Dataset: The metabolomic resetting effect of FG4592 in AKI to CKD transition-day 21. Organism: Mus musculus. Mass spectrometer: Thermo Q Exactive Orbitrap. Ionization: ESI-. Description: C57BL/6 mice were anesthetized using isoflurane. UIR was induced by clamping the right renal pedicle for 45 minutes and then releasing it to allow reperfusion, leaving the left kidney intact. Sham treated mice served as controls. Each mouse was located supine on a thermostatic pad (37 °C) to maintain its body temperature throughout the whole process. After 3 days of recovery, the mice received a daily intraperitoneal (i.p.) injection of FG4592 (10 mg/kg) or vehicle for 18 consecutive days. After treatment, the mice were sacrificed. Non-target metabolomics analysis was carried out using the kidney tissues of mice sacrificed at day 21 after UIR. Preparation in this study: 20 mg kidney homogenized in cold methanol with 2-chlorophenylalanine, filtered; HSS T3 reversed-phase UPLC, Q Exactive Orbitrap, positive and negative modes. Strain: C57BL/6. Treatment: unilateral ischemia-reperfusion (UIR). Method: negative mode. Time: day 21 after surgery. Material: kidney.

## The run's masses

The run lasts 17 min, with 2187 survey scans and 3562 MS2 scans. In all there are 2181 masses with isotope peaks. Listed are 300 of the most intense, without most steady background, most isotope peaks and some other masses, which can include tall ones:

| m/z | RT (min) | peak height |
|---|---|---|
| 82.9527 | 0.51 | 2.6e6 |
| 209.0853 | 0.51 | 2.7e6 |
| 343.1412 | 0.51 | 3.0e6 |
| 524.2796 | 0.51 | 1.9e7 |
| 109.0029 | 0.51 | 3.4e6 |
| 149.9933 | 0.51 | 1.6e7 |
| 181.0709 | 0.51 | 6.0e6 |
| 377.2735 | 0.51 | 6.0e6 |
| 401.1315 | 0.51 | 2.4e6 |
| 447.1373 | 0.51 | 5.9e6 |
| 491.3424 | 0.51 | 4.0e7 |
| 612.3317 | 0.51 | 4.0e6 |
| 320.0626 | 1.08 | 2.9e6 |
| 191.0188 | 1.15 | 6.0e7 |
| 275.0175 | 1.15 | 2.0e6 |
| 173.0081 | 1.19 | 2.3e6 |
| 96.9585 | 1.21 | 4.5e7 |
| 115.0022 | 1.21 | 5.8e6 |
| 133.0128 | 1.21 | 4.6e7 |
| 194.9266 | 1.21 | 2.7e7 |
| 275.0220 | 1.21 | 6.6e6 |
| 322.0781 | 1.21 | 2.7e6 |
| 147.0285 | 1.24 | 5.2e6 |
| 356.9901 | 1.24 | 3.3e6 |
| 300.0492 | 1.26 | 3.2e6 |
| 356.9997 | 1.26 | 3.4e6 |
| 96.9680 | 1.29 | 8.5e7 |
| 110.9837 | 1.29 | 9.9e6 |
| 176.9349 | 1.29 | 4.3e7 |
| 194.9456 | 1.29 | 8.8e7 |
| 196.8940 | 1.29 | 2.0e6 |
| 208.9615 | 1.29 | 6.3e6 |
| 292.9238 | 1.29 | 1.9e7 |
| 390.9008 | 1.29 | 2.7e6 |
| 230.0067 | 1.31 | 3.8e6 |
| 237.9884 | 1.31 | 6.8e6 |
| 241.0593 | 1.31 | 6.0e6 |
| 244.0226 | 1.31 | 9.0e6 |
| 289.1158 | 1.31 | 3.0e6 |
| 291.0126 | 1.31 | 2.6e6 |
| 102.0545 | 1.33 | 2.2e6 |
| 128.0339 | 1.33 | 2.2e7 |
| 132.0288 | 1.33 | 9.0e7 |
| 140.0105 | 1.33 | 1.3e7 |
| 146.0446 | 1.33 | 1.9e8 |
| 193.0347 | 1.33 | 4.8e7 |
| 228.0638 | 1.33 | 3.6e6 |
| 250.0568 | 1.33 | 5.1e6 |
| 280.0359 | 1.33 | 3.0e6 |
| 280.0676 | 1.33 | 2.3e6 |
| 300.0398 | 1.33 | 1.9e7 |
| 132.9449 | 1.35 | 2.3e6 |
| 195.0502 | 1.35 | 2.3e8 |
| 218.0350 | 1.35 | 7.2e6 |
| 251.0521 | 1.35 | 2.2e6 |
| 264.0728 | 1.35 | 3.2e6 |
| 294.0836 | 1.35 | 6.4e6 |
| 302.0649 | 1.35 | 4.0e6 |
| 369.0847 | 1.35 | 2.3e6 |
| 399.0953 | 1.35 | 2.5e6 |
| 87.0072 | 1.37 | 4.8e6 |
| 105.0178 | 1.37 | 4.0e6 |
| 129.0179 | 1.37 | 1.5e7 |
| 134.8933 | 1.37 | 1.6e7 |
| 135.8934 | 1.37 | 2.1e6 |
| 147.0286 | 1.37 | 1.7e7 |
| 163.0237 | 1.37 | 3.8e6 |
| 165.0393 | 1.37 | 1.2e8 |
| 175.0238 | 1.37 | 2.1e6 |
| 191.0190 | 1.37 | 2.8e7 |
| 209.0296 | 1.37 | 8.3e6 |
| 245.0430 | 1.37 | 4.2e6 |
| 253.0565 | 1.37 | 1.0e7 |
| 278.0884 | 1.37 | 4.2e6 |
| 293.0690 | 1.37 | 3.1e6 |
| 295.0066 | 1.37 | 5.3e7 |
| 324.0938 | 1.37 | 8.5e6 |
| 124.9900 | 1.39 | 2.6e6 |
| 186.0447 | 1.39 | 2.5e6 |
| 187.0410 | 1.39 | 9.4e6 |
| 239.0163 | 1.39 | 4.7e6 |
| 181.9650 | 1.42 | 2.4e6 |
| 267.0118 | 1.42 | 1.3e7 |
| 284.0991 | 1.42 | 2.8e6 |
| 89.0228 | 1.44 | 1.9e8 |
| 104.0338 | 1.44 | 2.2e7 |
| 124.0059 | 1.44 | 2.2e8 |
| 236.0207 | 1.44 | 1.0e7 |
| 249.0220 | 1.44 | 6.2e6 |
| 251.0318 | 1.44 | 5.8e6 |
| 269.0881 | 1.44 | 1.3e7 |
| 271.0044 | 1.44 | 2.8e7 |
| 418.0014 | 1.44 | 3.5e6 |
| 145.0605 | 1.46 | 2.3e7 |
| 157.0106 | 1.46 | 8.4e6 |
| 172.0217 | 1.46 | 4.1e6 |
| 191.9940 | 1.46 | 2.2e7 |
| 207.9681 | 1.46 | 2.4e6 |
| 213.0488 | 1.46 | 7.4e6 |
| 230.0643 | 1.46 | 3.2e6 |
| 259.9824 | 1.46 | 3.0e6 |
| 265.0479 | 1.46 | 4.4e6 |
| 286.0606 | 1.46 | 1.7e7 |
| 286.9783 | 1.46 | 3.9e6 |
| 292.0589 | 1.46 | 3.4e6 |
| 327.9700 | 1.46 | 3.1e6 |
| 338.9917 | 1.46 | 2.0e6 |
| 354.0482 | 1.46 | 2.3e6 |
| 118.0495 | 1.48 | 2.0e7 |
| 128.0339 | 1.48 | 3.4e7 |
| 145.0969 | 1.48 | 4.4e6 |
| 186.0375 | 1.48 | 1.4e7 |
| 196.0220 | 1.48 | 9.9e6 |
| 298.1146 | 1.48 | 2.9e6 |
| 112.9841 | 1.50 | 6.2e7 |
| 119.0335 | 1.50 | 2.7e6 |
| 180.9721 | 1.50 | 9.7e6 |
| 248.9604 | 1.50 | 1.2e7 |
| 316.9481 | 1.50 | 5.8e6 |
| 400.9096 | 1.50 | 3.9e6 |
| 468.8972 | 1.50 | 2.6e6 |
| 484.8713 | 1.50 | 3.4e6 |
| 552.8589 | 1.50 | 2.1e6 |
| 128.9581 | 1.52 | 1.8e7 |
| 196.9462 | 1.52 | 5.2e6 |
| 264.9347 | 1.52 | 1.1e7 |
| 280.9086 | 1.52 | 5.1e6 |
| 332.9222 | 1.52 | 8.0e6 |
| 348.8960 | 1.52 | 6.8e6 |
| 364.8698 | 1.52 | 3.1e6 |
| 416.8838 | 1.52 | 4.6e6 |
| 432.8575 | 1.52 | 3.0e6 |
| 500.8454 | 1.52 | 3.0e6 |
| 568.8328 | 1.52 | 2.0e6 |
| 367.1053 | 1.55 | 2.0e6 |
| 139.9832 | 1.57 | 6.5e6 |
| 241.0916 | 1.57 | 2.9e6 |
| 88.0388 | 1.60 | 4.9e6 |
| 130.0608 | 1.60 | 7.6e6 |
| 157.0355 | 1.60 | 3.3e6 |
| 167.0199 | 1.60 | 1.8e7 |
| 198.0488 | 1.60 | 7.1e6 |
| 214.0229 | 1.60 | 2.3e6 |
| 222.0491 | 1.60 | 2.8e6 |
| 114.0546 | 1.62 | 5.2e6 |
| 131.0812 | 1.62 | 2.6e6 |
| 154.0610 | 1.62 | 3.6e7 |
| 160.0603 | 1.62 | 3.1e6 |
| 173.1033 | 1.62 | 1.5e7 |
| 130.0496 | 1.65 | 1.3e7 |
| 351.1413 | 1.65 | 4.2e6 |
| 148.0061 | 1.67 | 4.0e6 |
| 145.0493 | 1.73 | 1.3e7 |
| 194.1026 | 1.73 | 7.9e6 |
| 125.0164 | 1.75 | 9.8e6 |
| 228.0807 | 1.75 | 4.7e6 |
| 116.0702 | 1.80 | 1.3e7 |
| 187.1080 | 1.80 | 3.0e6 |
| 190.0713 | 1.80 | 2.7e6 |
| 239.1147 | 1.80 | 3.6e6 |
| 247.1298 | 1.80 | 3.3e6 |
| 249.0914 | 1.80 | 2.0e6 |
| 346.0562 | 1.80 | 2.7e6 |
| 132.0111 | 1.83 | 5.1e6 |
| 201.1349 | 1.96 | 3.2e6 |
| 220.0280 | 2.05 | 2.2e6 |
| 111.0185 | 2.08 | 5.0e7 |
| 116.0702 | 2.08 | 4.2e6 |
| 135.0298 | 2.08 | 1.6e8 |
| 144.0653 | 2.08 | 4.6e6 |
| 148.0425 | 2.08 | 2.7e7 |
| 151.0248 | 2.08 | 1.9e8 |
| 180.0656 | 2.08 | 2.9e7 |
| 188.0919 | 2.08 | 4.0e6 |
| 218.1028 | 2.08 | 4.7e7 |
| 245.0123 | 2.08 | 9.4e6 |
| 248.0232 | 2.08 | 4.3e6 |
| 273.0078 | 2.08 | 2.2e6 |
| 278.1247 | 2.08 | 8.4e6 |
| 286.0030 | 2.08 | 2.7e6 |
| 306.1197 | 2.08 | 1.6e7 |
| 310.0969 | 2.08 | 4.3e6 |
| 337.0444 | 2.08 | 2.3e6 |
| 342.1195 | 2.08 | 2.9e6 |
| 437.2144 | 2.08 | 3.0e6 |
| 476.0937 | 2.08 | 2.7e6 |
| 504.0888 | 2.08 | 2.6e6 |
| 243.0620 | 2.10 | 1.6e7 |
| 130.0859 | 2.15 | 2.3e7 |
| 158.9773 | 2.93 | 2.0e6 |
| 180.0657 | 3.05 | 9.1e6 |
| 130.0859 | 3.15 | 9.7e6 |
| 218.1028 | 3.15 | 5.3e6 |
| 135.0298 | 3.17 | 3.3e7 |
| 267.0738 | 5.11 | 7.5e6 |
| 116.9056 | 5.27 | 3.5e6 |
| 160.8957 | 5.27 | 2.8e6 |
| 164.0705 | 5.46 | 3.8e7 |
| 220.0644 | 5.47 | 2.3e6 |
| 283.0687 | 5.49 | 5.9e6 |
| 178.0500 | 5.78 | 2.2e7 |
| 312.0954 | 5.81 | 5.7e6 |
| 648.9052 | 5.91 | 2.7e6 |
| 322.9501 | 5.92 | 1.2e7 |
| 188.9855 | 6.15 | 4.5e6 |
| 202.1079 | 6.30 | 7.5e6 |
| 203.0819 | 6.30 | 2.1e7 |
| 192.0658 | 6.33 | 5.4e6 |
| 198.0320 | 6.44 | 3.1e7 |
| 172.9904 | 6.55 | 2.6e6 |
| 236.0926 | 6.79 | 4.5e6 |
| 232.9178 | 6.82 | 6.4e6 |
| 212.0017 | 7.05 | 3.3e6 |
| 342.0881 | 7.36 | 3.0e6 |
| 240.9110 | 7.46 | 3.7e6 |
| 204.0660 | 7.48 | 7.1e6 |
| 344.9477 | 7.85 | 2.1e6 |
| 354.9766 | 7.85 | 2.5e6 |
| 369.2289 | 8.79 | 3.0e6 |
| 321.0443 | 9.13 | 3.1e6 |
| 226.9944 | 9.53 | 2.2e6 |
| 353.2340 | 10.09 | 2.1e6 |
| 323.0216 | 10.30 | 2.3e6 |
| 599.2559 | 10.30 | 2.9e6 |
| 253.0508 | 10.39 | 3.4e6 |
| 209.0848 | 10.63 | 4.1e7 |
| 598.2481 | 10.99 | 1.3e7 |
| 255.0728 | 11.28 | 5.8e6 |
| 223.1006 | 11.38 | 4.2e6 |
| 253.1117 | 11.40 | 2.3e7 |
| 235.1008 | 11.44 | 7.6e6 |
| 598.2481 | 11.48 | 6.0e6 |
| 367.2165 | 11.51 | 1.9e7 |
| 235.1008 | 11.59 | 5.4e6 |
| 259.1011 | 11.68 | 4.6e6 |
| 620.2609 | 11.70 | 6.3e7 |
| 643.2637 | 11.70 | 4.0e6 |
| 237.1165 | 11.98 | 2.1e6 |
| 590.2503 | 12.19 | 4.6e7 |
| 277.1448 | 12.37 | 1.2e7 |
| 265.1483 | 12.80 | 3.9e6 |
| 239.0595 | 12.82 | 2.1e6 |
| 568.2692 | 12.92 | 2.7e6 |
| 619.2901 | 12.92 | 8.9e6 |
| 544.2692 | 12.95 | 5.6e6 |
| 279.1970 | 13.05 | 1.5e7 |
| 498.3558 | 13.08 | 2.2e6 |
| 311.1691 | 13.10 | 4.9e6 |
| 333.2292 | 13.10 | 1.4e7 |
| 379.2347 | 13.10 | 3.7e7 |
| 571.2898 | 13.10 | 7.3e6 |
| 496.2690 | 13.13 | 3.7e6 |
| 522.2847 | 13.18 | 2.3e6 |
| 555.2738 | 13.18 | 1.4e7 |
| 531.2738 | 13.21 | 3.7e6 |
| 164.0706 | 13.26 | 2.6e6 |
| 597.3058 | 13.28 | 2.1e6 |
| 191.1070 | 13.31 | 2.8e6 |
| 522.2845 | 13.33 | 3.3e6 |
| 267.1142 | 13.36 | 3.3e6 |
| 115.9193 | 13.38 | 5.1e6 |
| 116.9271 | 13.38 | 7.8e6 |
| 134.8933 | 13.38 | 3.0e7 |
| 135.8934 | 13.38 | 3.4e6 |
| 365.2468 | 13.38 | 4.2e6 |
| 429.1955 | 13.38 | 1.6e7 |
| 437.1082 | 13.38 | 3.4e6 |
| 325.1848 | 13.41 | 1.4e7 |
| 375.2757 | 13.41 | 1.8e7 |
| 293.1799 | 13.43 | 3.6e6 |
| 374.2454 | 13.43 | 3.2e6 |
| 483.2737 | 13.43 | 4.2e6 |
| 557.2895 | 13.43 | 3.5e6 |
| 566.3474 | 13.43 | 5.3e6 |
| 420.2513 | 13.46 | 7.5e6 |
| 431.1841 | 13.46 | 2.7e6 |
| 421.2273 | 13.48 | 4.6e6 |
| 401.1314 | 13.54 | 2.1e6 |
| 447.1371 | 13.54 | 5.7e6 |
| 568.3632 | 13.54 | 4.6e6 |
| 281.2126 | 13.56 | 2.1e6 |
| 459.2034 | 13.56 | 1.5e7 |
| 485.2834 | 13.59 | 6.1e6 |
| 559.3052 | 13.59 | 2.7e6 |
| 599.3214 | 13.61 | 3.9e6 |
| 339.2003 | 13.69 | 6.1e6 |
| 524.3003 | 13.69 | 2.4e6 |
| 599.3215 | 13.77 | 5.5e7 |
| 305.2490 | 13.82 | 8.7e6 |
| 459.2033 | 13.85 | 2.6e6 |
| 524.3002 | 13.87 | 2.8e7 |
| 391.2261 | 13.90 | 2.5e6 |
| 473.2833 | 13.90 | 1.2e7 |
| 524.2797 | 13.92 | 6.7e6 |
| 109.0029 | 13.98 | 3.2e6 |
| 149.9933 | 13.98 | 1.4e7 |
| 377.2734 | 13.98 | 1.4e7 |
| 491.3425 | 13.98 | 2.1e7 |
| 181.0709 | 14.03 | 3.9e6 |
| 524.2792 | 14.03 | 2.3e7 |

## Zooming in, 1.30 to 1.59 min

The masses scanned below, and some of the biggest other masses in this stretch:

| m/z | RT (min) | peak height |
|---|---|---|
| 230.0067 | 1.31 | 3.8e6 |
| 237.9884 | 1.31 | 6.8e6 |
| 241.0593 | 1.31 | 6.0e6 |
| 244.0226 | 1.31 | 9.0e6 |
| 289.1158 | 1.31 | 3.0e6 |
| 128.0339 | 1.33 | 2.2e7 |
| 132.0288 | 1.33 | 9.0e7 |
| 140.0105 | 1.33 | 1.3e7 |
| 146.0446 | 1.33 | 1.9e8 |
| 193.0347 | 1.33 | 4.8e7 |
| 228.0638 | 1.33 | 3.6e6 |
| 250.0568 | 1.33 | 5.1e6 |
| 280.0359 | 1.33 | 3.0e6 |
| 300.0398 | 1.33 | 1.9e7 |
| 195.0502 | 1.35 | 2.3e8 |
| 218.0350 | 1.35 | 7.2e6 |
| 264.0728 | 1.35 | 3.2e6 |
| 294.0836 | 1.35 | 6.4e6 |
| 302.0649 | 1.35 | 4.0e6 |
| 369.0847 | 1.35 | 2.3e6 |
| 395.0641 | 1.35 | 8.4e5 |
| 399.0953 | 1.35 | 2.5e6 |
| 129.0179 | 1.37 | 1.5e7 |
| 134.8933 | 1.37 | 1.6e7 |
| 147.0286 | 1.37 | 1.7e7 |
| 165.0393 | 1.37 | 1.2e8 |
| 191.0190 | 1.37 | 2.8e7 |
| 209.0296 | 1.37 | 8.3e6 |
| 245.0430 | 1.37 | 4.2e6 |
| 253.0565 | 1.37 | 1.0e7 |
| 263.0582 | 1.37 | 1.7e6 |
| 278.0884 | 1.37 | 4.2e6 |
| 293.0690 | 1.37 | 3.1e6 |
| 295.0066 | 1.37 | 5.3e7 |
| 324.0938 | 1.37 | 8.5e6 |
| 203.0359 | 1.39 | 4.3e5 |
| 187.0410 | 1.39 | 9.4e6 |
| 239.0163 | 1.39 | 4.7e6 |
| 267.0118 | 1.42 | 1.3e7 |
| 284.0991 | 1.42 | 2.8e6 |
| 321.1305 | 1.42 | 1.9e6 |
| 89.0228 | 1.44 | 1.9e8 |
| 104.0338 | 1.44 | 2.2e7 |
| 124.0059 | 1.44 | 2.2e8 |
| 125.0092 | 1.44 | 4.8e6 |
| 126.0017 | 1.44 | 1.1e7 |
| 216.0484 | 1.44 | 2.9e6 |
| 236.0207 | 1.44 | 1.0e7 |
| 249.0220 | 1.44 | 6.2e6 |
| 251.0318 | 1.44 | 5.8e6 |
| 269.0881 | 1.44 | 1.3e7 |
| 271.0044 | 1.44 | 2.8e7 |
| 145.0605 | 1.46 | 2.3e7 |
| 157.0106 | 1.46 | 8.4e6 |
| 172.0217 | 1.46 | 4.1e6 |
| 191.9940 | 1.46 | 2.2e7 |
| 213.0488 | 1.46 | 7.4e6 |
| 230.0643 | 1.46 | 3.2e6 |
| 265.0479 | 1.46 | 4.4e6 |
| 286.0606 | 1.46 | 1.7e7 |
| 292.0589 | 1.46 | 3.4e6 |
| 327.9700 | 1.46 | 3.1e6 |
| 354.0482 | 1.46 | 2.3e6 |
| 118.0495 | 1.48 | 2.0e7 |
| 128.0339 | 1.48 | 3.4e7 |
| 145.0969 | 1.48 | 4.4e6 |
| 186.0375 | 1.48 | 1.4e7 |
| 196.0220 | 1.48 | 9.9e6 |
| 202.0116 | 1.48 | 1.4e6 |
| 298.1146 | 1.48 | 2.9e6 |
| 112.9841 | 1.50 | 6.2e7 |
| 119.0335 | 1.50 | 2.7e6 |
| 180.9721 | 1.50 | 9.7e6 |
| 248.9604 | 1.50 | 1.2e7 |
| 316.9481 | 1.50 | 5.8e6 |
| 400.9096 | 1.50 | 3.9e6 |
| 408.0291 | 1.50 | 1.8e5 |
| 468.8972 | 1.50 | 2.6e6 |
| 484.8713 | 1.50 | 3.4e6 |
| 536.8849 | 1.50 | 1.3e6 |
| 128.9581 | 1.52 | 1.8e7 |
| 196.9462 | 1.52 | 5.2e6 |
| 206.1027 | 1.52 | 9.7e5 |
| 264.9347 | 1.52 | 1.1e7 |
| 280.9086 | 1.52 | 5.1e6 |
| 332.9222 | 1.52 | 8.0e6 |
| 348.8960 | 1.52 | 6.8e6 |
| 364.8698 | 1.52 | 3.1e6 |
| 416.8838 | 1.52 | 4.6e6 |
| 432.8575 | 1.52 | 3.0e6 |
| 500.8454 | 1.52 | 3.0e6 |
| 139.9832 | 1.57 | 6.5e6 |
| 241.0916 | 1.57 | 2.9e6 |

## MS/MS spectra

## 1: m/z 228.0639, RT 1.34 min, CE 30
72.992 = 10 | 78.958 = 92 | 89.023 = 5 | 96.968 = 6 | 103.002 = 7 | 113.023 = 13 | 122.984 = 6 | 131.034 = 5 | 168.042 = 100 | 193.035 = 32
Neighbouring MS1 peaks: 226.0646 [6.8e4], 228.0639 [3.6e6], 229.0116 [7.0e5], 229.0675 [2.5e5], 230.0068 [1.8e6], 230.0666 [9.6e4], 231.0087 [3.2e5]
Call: Likely Phosphocholine, C[N+](C)(C)CCOP(=O)([O-])O (C5H14NO4P, [M+HCOO]-). Estimated probability 0.85.
Ranked candidates: Phosphocholine, C[N+](C)(C)CCOP(=O)([O-])O as [M+HCOO]-, p=0.85 | Demanyl phosphate, CN(C)CCOP(=O)(O)O as [M+CH3COO]-, p=0.03 | not listed, p=0.12
Fragment ions: 72.992 C2HO3- | 78.958 O3P- metaphosphate | 89.023 C3H5O3- (loss of C3H10NO3P) | 96.968 H2O4P- dihydrogen phosphate | 113.023 C5H5O3- | 122.984 C2H4O4P- (loss of C4H11NO2) | 168.042 C4H11NO4P- (*[N+](C)(C)CCOP(=O)([O-])O)

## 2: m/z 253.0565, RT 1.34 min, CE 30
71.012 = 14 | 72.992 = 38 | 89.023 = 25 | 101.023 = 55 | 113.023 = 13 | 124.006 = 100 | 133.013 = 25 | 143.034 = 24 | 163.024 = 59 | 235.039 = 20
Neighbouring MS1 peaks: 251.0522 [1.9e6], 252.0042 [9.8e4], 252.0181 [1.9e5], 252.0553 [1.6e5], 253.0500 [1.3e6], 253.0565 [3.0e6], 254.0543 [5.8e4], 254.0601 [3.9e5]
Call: Composition C8H13O9-; not identified further. Estimated probability 0.91. Class: Organooxygen compounds. Another ion of the same compound would help confirm this.
Fragment ions: 71.012 C3H3O2- (loss of C5H10O7) | 72.992 C2HO3- (loss of C6H12O6) | 89.023 C3H5O3- (loss of C5H8O6) | 101.023 C4H5O3- (loss of C4H8O6) | 113.023 C5H5O3- (loss of C3H8O6) | 133.013 C4H5O5- (loss of C4H8O4) | 143.034 C6H7O4- (loss of C2H6O5) | 163.024 C5H7O6- (loss of C3H6O3)

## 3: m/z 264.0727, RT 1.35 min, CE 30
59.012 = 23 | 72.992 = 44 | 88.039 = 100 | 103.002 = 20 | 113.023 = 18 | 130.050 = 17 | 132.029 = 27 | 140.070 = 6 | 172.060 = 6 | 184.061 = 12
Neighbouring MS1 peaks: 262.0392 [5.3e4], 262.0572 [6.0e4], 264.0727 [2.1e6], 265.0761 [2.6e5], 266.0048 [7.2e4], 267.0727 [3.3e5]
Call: Tentative composition C9H14NO8-. Another ion of the same compound would help confirm this. Estimated probability 0.81.
Fragment ions: 59.012 C2H3O2- | 72.992 C2HO3- (loss of C7H13NO5) | 88.039 C3H6NO2- (loss of C6H8O6) | 103.002 C3H3O4- (loss of C6H11NO4) | 113.023 C5H5O3- (loss of C4H9NO5) | 130.050 C5H8NO3- (loss of C4H6O5) | 132.029 C4H6NO4- (loss of C5H8O4) | 140.070 C7H10NO2- (loss of C2H4O6) | 172.060 C7H10NO4- (loss of C2H4O4) | 184.061 C8H10NO4- (loss of CH4O4)

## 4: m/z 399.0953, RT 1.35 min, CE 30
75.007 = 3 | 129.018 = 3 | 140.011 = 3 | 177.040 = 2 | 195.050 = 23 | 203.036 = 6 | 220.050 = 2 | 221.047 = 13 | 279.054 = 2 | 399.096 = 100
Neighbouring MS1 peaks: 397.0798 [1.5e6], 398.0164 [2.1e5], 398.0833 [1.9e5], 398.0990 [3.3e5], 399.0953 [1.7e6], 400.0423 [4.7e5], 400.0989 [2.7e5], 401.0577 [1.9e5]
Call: Small ions: 75.007 C2H3O3-. Tentative formulas, best first: C15H19N4O7S-, score 0.35.

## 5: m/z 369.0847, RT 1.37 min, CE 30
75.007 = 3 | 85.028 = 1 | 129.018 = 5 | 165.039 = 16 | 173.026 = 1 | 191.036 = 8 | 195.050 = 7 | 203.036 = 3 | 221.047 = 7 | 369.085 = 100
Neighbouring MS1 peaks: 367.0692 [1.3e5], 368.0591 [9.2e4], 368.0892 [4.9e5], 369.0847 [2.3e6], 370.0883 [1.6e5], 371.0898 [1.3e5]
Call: Small ions: 75.007 C2H3O3-. Tentative formulas, best first: C14H17N4O6S-, score 0.47.

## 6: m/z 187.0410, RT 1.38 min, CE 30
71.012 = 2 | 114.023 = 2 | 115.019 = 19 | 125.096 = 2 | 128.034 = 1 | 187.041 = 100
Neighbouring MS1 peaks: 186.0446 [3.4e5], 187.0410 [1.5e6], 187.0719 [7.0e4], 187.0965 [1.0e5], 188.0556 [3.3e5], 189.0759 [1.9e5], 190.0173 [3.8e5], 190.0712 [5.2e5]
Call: Small ions: 71.012 C3H3O2-. Tentative formulas, best first: C8H11O3S-, score 0.17; C11H7O3-, score 0.12.

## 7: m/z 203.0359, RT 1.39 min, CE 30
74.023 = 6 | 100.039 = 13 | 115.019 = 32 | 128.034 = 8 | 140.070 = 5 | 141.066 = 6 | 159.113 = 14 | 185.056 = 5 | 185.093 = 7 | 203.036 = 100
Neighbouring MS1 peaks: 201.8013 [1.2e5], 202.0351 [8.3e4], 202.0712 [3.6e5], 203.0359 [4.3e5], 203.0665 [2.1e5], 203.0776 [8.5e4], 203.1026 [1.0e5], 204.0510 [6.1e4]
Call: No confident match or formula.

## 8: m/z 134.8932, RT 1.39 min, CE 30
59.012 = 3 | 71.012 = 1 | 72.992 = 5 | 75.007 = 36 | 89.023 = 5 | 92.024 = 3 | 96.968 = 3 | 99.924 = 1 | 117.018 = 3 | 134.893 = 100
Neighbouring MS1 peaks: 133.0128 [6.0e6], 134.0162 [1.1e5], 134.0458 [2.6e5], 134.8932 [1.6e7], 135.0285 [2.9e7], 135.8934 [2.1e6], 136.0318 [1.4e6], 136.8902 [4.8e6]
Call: Not annotated. The spectrum may be mixed.

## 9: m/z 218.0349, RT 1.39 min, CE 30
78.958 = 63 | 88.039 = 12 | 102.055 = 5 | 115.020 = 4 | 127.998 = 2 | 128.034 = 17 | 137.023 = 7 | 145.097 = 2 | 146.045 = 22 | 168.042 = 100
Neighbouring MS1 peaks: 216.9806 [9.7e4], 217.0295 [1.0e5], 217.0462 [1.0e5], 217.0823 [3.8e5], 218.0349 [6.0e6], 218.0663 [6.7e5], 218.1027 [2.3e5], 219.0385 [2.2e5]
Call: Appears at about the same time as scan 1, and together they fit one molecule, C5H14NO4P, as [M+HCOO]- there and [M+Cl]- here. From this scan alone: Small ions: 88.039 C3H6NO2-. Tentative formulas, best first: C5H14ClNO4P-, score 0.21.

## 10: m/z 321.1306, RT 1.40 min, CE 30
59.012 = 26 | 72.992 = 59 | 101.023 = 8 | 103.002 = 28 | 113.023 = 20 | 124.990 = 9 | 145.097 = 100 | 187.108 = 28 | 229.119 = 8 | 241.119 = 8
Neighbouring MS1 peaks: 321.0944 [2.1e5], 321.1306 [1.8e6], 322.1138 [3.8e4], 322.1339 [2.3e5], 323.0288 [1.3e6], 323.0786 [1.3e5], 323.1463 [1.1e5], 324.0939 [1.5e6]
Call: Mass differences fit C6H8O6 to 145.097. Small ions: 103.002 C3H3O4-, 72.992 C2HO3-, 59.012 C2H3O2-. Tentative formulas, best first: C12H21N2O8-, score 0.21.

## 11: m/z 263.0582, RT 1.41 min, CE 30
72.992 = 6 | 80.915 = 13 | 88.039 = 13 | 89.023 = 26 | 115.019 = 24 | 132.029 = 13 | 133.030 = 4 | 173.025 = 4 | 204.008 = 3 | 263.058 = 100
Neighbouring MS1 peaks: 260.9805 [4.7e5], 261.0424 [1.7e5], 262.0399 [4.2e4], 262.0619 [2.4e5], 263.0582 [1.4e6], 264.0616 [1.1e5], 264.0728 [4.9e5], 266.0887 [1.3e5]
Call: Small ions: 89.023 C3H5O3-, 72.992 C2HO3-.

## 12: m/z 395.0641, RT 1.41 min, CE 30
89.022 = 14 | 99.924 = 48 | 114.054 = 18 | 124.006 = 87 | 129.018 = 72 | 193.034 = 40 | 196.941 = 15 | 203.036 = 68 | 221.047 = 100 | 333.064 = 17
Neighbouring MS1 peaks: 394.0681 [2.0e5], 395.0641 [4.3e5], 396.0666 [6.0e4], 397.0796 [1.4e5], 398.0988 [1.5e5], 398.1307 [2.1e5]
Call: Small ions: 89.022 C3H5O3-.

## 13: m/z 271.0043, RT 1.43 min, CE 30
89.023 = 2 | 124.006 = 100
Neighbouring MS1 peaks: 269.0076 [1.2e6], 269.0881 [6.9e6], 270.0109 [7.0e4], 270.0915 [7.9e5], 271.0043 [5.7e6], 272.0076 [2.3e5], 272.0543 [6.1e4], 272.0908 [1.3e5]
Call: Tentative composition C4H12N2NaO6S2-. Another ion of the same compound would help confirm this. Estimated probability 0.81.
Fragment ions: 124.006 C2H6NO3S- (loss of C2H6NNaO3S)

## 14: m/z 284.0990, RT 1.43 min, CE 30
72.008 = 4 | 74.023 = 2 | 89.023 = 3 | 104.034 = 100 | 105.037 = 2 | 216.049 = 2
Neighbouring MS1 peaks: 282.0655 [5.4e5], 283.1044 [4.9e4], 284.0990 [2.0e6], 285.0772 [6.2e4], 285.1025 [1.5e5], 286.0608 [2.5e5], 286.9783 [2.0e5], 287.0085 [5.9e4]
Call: Ion C9H18NO9-, likely [M-H]- of C9H19NO9; structure open. Estimated probability 0.84. Class: Carboxylic acids and derivatives.
Ranked candidates: NC(CO)C(=O)OC(O)C(O)C(O)C(O)C(O)CO as [M-H]- (in silico), p=0.16 | NC(CO)C(=O)OCC(O)C(O)C(O)CO as [M+HCOO]-, p=0.07 | not listed, p=0.77
Fragment ions: 72.008 C2H2NO2- | 104.034 C3H6NO3- (loss of C6H12O6)

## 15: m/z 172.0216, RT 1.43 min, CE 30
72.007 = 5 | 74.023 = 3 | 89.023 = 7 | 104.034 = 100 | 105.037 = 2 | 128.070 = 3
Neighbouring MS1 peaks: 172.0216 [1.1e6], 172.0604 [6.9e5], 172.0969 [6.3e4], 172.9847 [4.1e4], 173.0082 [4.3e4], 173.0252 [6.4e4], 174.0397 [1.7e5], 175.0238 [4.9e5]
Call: Ion C4H7NNaO5-, likely [M-H+HCOONa]- of C3H7NO3; structure open. Another ion of the same compound would help confirm this. Estimated probability 0.84.
Fragment ions: 89.023 C3H5O3- (loss of CH2NNaO2) | 104.034 C3H6NO3- (loss of CHNaO2)

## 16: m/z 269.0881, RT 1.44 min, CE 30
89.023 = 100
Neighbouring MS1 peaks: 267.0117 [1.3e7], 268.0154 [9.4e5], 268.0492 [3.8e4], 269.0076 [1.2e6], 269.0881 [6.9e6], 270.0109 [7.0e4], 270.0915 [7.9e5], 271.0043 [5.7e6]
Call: Composition C9H17O9-; not identified further. A better scan would help confirm this. Estimated probability 0.97.
Ranked candidates: [(2S,3S,4R)-2,3,4,5-tetrahydroxypentyl] 2-hydroxypropanoate, CC(O)C(=O)OCC(O)C(O)C(O)CO as [M+HCOO]-, p=0.14 | CC(O)C(=O)OC(O)C(O)C(O)C(O)C(O)CO as [M-H]-, p=0.08 | not listed, p=0.78
Fragment ions: 89.023 C3H5O3- (loss of C6H12O6)

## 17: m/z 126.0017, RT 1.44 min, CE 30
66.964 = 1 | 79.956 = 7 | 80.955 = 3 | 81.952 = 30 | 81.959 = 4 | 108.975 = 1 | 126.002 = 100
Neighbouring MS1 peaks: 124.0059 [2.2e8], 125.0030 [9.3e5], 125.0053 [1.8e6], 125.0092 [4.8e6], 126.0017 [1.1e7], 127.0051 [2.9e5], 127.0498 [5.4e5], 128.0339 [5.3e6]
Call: Reads as inorganic or metal-containing ion. Estimated probability 0.80.

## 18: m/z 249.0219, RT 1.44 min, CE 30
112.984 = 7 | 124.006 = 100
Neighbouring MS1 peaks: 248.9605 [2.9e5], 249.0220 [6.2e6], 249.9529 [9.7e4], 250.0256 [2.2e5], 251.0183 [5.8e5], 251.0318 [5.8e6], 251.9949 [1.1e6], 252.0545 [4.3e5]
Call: Tentative composition C4H13N2O6S2-. Another ion of the same compound would help confirm this. Estimated probability 0.81.
Fragment ions: 124.006 C2H6NO3S- (loss of C2H7NO3S)

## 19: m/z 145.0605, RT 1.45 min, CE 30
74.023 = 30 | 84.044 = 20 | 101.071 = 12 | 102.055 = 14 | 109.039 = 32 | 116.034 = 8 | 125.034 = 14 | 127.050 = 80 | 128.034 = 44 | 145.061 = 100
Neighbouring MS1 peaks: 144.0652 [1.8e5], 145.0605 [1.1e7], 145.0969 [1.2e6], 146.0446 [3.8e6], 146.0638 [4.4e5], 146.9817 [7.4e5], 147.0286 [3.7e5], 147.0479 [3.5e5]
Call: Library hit: Glutamine; C5H10N2O3; [M-H]-; NC(=O)CCC(N)C(=O)O. The isomer Ala-gly (CC(N)C(=O)NCC(=O)O) fits about as well. Belongs to Carboxylic acids and derivatives.
Fragment ions: 74.023 C2H4NO2- (loss of C3H5NO) | 84.044 C4H6NO- (loss of CH3NO2) | 101.071 C4H9N2O- (loss of CO2) | 102.055 C4H8NO2- (loss of HNCO) | 109.039 C5H5N2O- (loss of 2 H2O) | 116.034 C4H6NO3- (loss of CH3N) | 127.050 C5H7N2O2- (loss of H2O) | 128.034 C5H6NO3- (loss of NH3) | 145.061 C5H9N2O3- (precursor)

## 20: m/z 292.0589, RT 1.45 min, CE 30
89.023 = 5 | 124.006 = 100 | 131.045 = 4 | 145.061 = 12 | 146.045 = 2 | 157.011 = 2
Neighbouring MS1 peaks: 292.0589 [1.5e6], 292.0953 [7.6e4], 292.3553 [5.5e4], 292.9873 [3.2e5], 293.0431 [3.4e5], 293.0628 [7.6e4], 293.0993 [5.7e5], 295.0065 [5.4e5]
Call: Tentative formulas, best first: C9H14N3O6S-, score 0.18.

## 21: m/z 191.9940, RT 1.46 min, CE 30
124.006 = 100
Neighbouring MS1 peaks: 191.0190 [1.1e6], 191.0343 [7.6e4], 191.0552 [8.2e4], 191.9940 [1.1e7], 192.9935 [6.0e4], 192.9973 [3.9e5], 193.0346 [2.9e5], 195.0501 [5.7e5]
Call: Likely Taurine, NCCS(=O)(=O)O (C2H7NO3S, [M-H+HCOONa]-). Estimated probability 0.90. Class: Organic sulfonic acids and derivatives. Another ion of the same compound would help confirm this.
Fragment ions: 124.006 C2H6NO3S- taurine

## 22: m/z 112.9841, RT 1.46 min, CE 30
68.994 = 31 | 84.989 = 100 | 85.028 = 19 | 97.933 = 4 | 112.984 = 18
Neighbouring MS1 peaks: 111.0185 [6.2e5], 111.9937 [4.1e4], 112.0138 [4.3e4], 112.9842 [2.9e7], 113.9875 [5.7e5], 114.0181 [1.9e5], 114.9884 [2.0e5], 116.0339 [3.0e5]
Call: [M-H]- of C2HF3O2; best candidate, uncertain: Trifluoroacetic acid, O=C(O)C(F)(F)F. Estimated probability 0.51.
Ranked candidates for C2HF3O2 [M-H]-: Trifluoroacetic acid, O=C(O)C(F)(F)F, p=0.51 | 2,2-difluoro-2-hydroxyacetyl fluoride, O=C(F)C(O)(F)F, p=0.08 | not listed, p=0.41
Fragment ions: 68.994 CF3- (loss of CO2) | 84.989 CF3O- (loss of CO) | 112.984 C2F3O2- (precursor)

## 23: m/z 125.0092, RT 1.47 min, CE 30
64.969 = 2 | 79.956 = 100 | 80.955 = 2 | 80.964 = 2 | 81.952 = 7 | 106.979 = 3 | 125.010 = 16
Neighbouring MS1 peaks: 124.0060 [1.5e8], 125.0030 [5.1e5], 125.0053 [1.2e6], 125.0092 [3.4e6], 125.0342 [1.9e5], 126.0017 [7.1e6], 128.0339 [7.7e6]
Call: Reads as inorganic or metal-containing ion. Estimated probability 0.80.

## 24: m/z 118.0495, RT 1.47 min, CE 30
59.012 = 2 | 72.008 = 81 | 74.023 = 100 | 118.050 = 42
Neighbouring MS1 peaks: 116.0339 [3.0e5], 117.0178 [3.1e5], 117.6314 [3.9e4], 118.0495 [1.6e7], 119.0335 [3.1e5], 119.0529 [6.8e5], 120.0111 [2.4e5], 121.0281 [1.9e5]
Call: Likely threonine, CC(O)C(N)C(=O)O (C4H9NO3, [M-H]-). A better scan would help confirm this. Estimated probability 0.78.
Ranked candidates for C4H9NO3 [M-H]-: threonine, CC(O)C(N)C(=O)O, p=0.78 | 2,3-dihydroxybutanamide, CC(O)C(O)C(N)=O, p=0.05 | not listed, p=0.17
Fragment ions: 72.008 C2H2NO2- (loss of C2H6O) | 74.023 C2H4NO2- glycinate | 118.050 C4H8NO3- (precursor)

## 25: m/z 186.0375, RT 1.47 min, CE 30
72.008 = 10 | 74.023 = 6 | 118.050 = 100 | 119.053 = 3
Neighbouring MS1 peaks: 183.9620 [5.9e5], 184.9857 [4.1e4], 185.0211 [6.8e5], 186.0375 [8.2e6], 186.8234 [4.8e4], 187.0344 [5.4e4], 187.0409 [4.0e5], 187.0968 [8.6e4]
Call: Appears at about the same time as scan 24, and the two masses fit one molecule, C4H9NO3, as [M-H]- there and [M-H+HCOONa]- here. [M-H+HCOONa]- of C4H9NO3; best candidate, uncertain: threonine, CC(O)C(N)C(=O)O. Another ion of the same compound would help confirm this. Estimated probability 0.58.
Fragment ions: 74.023 C2H4NO2- (loss of C3H5NaO3) | 118.050 C4H8NO3- (loss of CHNaO2)

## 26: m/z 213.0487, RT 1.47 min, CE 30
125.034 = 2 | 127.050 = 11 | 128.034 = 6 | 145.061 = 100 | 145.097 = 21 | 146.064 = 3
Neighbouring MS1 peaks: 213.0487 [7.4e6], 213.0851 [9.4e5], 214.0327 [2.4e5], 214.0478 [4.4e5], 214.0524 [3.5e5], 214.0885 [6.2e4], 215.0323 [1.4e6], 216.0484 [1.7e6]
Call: Elutes with scan 19, and the two masses fit one molecule, C5H10N2O3, as [M-H]- there and [M-H+HCOONa]- here. That would make the ion C6H10N2NaO5-.
Fragment ions: 127.050 C5H7N2O2- (loss of CH3NaO3) | 128.034 C5H6NO3- (loss of CH4NNaO2) | 145.061 C5H9N2O3- (loss of CHNaO2)

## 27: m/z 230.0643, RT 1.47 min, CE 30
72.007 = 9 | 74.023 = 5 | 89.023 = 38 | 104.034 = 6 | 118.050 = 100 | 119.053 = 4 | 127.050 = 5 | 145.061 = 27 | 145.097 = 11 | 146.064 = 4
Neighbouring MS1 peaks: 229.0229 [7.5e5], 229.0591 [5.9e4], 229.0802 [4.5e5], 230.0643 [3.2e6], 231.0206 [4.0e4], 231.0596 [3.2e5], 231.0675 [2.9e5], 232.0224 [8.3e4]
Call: Tentative composition C7H13NNaO6-. Another ion of the same compound would help confirm this. Estimated probability 0.61.
Fragment ions: 74.023 C2H4NO2- (loss of C5H9NaO4) | 89.023 C3H5O3- (loss of C4H8NNaO3) | 104.034 C3H6NO3- (loss of C4H7NaO3) | 118.050 C4H8NO3- (loss of C3H5NaO3)

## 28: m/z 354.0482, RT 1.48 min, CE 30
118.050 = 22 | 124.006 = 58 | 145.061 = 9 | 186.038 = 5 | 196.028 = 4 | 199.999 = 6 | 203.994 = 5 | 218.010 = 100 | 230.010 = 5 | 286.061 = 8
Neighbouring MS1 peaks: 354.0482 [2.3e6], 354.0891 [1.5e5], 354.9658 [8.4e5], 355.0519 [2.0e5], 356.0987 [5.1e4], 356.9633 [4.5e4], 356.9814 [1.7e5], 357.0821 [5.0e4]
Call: Tentative composition C9H17NNaO10S-. Another ion of the same compound would help confirm this. Estimated probability 0.88.
Fragment ions: 118.050 C4H8NO3- | 124.006 C2H6NO3S- | 286.061 C8H16NO8S- (loss of CHNaO2)

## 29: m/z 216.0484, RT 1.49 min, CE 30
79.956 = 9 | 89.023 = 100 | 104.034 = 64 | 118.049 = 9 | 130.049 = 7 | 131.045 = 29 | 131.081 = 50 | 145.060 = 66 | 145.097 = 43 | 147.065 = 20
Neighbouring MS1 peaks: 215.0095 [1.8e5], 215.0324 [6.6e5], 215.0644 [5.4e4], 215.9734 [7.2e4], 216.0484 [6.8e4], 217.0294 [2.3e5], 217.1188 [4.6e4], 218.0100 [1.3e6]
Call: Tentative composition C6H9F3NO4-. Another ion of the same compound would help confirm this. The spectrum may be mixed.

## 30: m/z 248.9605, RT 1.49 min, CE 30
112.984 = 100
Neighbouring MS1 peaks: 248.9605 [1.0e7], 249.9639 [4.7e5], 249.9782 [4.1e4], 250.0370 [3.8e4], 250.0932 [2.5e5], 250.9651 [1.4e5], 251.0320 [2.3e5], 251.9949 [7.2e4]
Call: Reads as salt cluster ion (C4O4F6Na-). Estimated probability 0.97.

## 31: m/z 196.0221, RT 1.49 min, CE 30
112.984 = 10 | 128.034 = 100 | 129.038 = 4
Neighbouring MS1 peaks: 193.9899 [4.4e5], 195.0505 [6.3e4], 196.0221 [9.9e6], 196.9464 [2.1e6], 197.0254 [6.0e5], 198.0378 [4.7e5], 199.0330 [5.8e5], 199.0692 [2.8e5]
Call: Tentative composition C8H6NO5-. Estimated probability 0.70.
Ranked candidates: (2-nitrophenoxy)acetic acid, O=C(O)COc1ccccc1[N+](=O)[O-] as [M-H]-, p=0.13 | 2-Nitrobenzaldehyde, O=Cc1ccccc1[N+](=O)[O-] as [M+HCOO]-, p=0.04 | not listed, p=0.83

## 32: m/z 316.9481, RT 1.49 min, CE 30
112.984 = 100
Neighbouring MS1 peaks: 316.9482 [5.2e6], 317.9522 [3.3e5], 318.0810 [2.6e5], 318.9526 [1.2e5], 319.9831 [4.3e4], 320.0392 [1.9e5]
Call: Reads as salt cluster ion (C5H5O10Na4-). Estimated probability 0.91.

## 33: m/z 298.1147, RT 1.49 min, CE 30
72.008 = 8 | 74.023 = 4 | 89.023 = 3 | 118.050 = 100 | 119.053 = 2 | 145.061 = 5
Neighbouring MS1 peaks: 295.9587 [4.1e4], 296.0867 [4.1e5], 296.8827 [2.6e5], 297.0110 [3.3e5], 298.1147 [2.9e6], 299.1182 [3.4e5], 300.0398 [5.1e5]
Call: Ion C10H20NO9-, likely [M+HCOO]- of C9H19NO7; structure open. Estimated probability 0.74.
Ranked candidates for C9H19NO7 [M+HCOO]-: CC(O)C(N)C(=O)OCC(O)C(O)C(O)CO (in silico), p=0.16 | not listed, p=0.84
Fragment ions: 72.008 C2H2NO2- | 118.050 C4H8NO3- (loss of C6H12O6)

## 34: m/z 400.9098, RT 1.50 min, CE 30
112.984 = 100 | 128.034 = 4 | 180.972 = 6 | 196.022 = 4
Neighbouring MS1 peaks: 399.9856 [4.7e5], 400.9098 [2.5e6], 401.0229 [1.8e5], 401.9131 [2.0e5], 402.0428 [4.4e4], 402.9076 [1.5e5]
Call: Reads as salt cluster ion (C6H6O12Na4K-). Estimated probability 0.96.

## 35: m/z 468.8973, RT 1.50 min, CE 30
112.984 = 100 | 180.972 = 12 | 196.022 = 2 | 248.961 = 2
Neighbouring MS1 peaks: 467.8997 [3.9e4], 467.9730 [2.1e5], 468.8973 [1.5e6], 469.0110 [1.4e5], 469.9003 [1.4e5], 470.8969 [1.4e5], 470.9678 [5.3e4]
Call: Reads as salt cluster ion (C7H3O10F6Na3K-). Estimated probability 0.67.

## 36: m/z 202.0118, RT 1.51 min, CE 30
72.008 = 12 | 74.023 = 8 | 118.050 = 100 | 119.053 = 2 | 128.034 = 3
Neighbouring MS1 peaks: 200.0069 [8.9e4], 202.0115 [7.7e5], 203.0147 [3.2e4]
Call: Small ions: 118.050 C4H8NO3-, 74.023 C2H4NO2-, 72.008 C2H2NO2-.

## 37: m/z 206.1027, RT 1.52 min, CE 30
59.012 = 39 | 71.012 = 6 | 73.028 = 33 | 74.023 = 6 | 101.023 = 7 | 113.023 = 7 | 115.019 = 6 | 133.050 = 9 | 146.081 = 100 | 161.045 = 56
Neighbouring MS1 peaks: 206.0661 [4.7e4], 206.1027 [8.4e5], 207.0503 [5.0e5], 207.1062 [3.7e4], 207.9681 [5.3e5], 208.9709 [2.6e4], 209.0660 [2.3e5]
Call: Composition C8H16NO5-; not identified further. Estimated probability 0.95.
Fragment ions: 59.012 C2H3O2- (loss of C6H13NO3) | 71.012 C3H3O2- (loss of C5H13NO3) | 73.028 C3H5O2- (loss of C5H11NO3) | 74.023 C2H4NO2- (loss of C6H12O3) | 101.023 C4H5O3- (loss of C4H11NO2) | 113.023 C5H5O3- | 133.050 C5H9O4- (loss of C3H7NO) | 146.081 C6H12NO3- (loss of C2H4O2) | 161.045 C6H9O5- (loss of C2H7N)

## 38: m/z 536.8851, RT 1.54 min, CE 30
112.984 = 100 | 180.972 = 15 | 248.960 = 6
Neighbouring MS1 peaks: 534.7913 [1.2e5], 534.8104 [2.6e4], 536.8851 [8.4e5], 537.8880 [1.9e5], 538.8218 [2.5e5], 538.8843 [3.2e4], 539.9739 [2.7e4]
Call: Reads as inorganic or metal-containing ion. Estimated probability 0.80.

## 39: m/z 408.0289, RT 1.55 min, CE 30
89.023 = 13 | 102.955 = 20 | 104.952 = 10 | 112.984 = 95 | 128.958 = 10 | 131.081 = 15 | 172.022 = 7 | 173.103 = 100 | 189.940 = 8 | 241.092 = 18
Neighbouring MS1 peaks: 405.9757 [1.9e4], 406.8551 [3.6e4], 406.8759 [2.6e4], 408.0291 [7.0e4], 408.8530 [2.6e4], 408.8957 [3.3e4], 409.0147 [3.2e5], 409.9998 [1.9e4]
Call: Small ions: 89.023 C3H5O3-.

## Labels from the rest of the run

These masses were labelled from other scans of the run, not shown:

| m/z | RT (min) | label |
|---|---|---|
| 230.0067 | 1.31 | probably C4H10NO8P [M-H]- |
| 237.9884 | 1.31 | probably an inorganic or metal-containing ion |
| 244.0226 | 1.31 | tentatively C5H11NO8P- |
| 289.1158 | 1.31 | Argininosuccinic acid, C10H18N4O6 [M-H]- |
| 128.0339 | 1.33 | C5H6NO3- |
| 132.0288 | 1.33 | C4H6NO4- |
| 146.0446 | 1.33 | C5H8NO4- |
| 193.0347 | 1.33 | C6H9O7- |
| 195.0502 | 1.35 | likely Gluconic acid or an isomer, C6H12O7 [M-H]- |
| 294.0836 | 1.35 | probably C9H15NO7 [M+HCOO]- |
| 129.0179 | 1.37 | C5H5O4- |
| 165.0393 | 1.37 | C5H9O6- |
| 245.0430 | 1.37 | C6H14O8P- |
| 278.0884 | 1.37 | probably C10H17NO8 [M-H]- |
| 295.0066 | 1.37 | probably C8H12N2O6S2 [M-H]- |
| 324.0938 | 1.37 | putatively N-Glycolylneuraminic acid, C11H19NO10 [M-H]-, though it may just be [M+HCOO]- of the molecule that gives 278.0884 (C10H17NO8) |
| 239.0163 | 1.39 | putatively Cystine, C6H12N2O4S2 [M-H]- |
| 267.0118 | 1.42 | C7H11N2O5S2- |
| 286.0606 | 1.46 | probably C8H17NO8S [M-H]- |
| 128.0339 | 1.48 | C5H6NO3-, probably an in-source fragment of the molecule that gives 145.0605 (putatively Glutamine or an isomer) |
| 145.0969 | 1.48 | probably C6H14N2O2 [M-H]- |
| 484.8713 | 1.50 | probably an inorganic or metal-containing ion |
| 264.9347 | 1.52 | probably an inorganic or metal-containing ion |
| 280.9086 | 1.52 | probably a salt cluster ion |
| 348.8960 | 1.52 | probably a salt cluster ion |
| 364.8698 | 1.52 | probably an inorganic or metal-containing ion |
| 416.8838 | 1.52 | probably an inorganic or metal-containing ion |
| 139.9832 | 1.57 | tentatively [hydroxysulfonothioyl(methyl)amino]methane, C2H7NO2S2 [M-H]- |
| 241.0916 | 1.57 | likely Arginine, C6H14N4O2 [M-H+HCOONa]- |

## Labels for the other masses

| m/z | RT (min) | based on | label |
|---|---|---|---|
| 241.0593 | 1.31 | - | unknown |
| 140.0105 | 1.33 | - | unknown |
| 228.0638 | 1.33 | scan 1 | likely Phosphocholine, C5H14NO4P [M+HCOO]- |
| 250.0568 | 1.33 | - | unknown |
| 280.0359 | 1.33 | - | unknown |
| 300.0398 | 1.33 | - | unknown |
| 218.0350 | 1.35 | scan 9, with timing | probably [M+Cl]- of the molecule that gives 228.0638 (likely Phosphocholine) |
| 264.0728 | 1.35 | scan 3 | tentatively C9H14NO8- |
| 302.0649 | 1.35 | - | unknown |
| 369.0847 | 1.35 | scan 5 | unknown |
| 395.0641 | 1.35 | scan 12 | unknown |
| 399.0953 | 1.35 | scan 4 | unknown |
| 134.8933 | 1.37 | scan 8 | unknown |
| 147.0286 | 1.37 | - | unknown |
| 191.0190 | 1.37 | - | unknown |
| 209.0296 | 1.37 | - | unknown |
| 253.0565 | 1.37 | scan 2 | probably C8H13O9- |
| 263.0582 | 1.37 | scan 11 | unknown |
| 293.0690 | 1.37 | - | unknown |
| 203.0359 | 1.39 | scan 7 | unknown |
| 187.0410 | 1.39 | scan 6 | unknown |
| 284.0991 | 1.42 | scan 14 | probably C9H19NO9 [M-H]- |
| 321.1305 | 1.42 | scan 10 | unknown |
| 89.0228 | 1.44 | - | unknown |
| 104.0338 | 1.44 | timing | probably [M-H]- of the molecule that gives 172.0217 (C3H7NO3) |
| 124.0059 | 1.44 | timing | probably [M-H]- of the molecule that gives 191.9940 (likely Taurine) |
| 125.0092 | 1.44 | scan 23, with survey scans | probably an isotope peak of 124.0059 |
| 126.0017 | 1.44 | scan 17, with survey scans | probably an isotope peak of 124.0059 |
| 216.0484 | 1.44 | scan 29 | tentatively C6H9F3NO4- (the spectrum may be mixed) |
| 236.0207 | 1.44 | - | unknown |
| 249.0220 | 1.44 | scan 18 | tentatively C4H13N2O6S2- |
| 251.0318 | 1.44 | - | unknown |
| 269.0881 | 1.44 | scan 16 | probably C9H17O9- |
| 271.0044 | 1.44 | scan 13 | tentatively C4H12N2NaO6S2- |
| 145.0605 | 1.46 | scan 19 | putatively Glutamine or an isomer, C5H10N2O3 [M-H]- |
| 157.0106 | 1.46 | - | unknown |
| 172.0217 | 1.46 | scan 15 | probably C3H7NO3 [M-H+HCOONa]- |
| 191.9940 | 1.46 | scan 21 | likely Taurine, C2H7NO3S [M-H+HCOONa]- |
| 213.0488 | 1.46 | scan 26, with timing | probably [M-H+HCOONa]- of the molecule that gives 145.0605 (putatively Glutamine or an isomer) |
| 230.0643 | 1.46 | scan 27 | tentatively C7H13NNaO6- |
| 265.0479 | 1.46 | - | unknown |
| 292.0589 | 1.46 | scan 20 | unknown |
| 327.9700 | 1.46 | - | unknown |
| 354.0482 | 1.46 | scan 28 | tentatively C9H17NNaO10S- |
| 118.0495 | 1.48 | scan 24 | likely threonine, C4H9NO3 [M-H]- |
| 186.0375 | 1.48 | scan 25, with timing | probably [M-H+HCOONa]- of the molecule that gives 118.0495 (likely threonine) |
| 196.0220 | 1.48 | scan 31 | tentatively C8H6NO5- |
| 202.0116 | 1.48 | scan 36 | unknown |
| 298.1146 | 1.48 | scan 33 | probably C9H19NO7 [M+HCOO]- |
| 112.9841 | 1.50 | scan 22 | tentatively Trifluoroacetic acid, C2HF3O2 [M-H]-, usually a lab contaminant |
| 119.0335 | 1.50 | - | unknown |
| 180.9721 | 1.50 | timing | probably [M-H+HCOONa]- of the molecule that gives 112.9841 (tentatively Trifluoroacetic acid), usually a lab contaminant |
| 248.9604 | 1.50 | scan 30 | probably a salt cluster ion |
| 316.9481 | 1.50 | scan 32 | probably a salt cluster ion |
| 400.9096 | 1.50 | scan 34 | probably a salt cluster ion |
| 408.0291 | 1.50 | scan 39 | unknown |
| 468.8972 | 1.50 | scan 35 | probably a salt cluster ion |
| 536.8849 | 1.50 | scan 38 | probably an inorganic or metal-containing ion |
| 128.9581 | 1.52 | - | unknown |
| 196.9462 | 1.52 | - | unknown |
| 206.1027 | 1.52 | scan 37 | C8H16NO5- |
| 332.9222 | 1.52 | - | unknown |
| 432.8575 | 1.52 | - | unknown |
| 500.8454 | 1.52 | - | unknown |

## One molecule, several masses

- At 1.33 min, 2 masses probably come from one molecule, likely Phosphocholine (C5H14NO4P): 228.0638 [M+HCOO]- and 218.0350 [M+Cl]-.
- At 1.46 min, 3 masses probably come from one molecule, putatively Glutamine or an isomer (C5H10N2O3): 145.0605 [M-H]-, 213.0488 [M-H+HCOONa]- and 128.0339 fragment.
- At 1.46 min, 2 masses probably come from one molecule, likely Taurine (C2H7NO3S): 191.9940 [M-H+HCOONa]- and 124.0059 [M-H]-.
- At 1.46 min, 2 masses probably come from one molecule, C3H7NO3: 172.0217 [M-H+HCOONa]- and 104.0338 [M-H]-.
- At 1.48 min, 2 masses probably come from one molecule, likely threonine (C4H9NO3): 118.0495 [M-H]- and 186.0375 [M-H+HCOONa]-.
- At 1.50 min, 2 masses probably come from one molecule, tentatively Trifluoroacetic acid (C2HF3O2), usually a lab contaminant: 112.9841 [M-H]- and 180.9721 [M-H+HCOONa]-.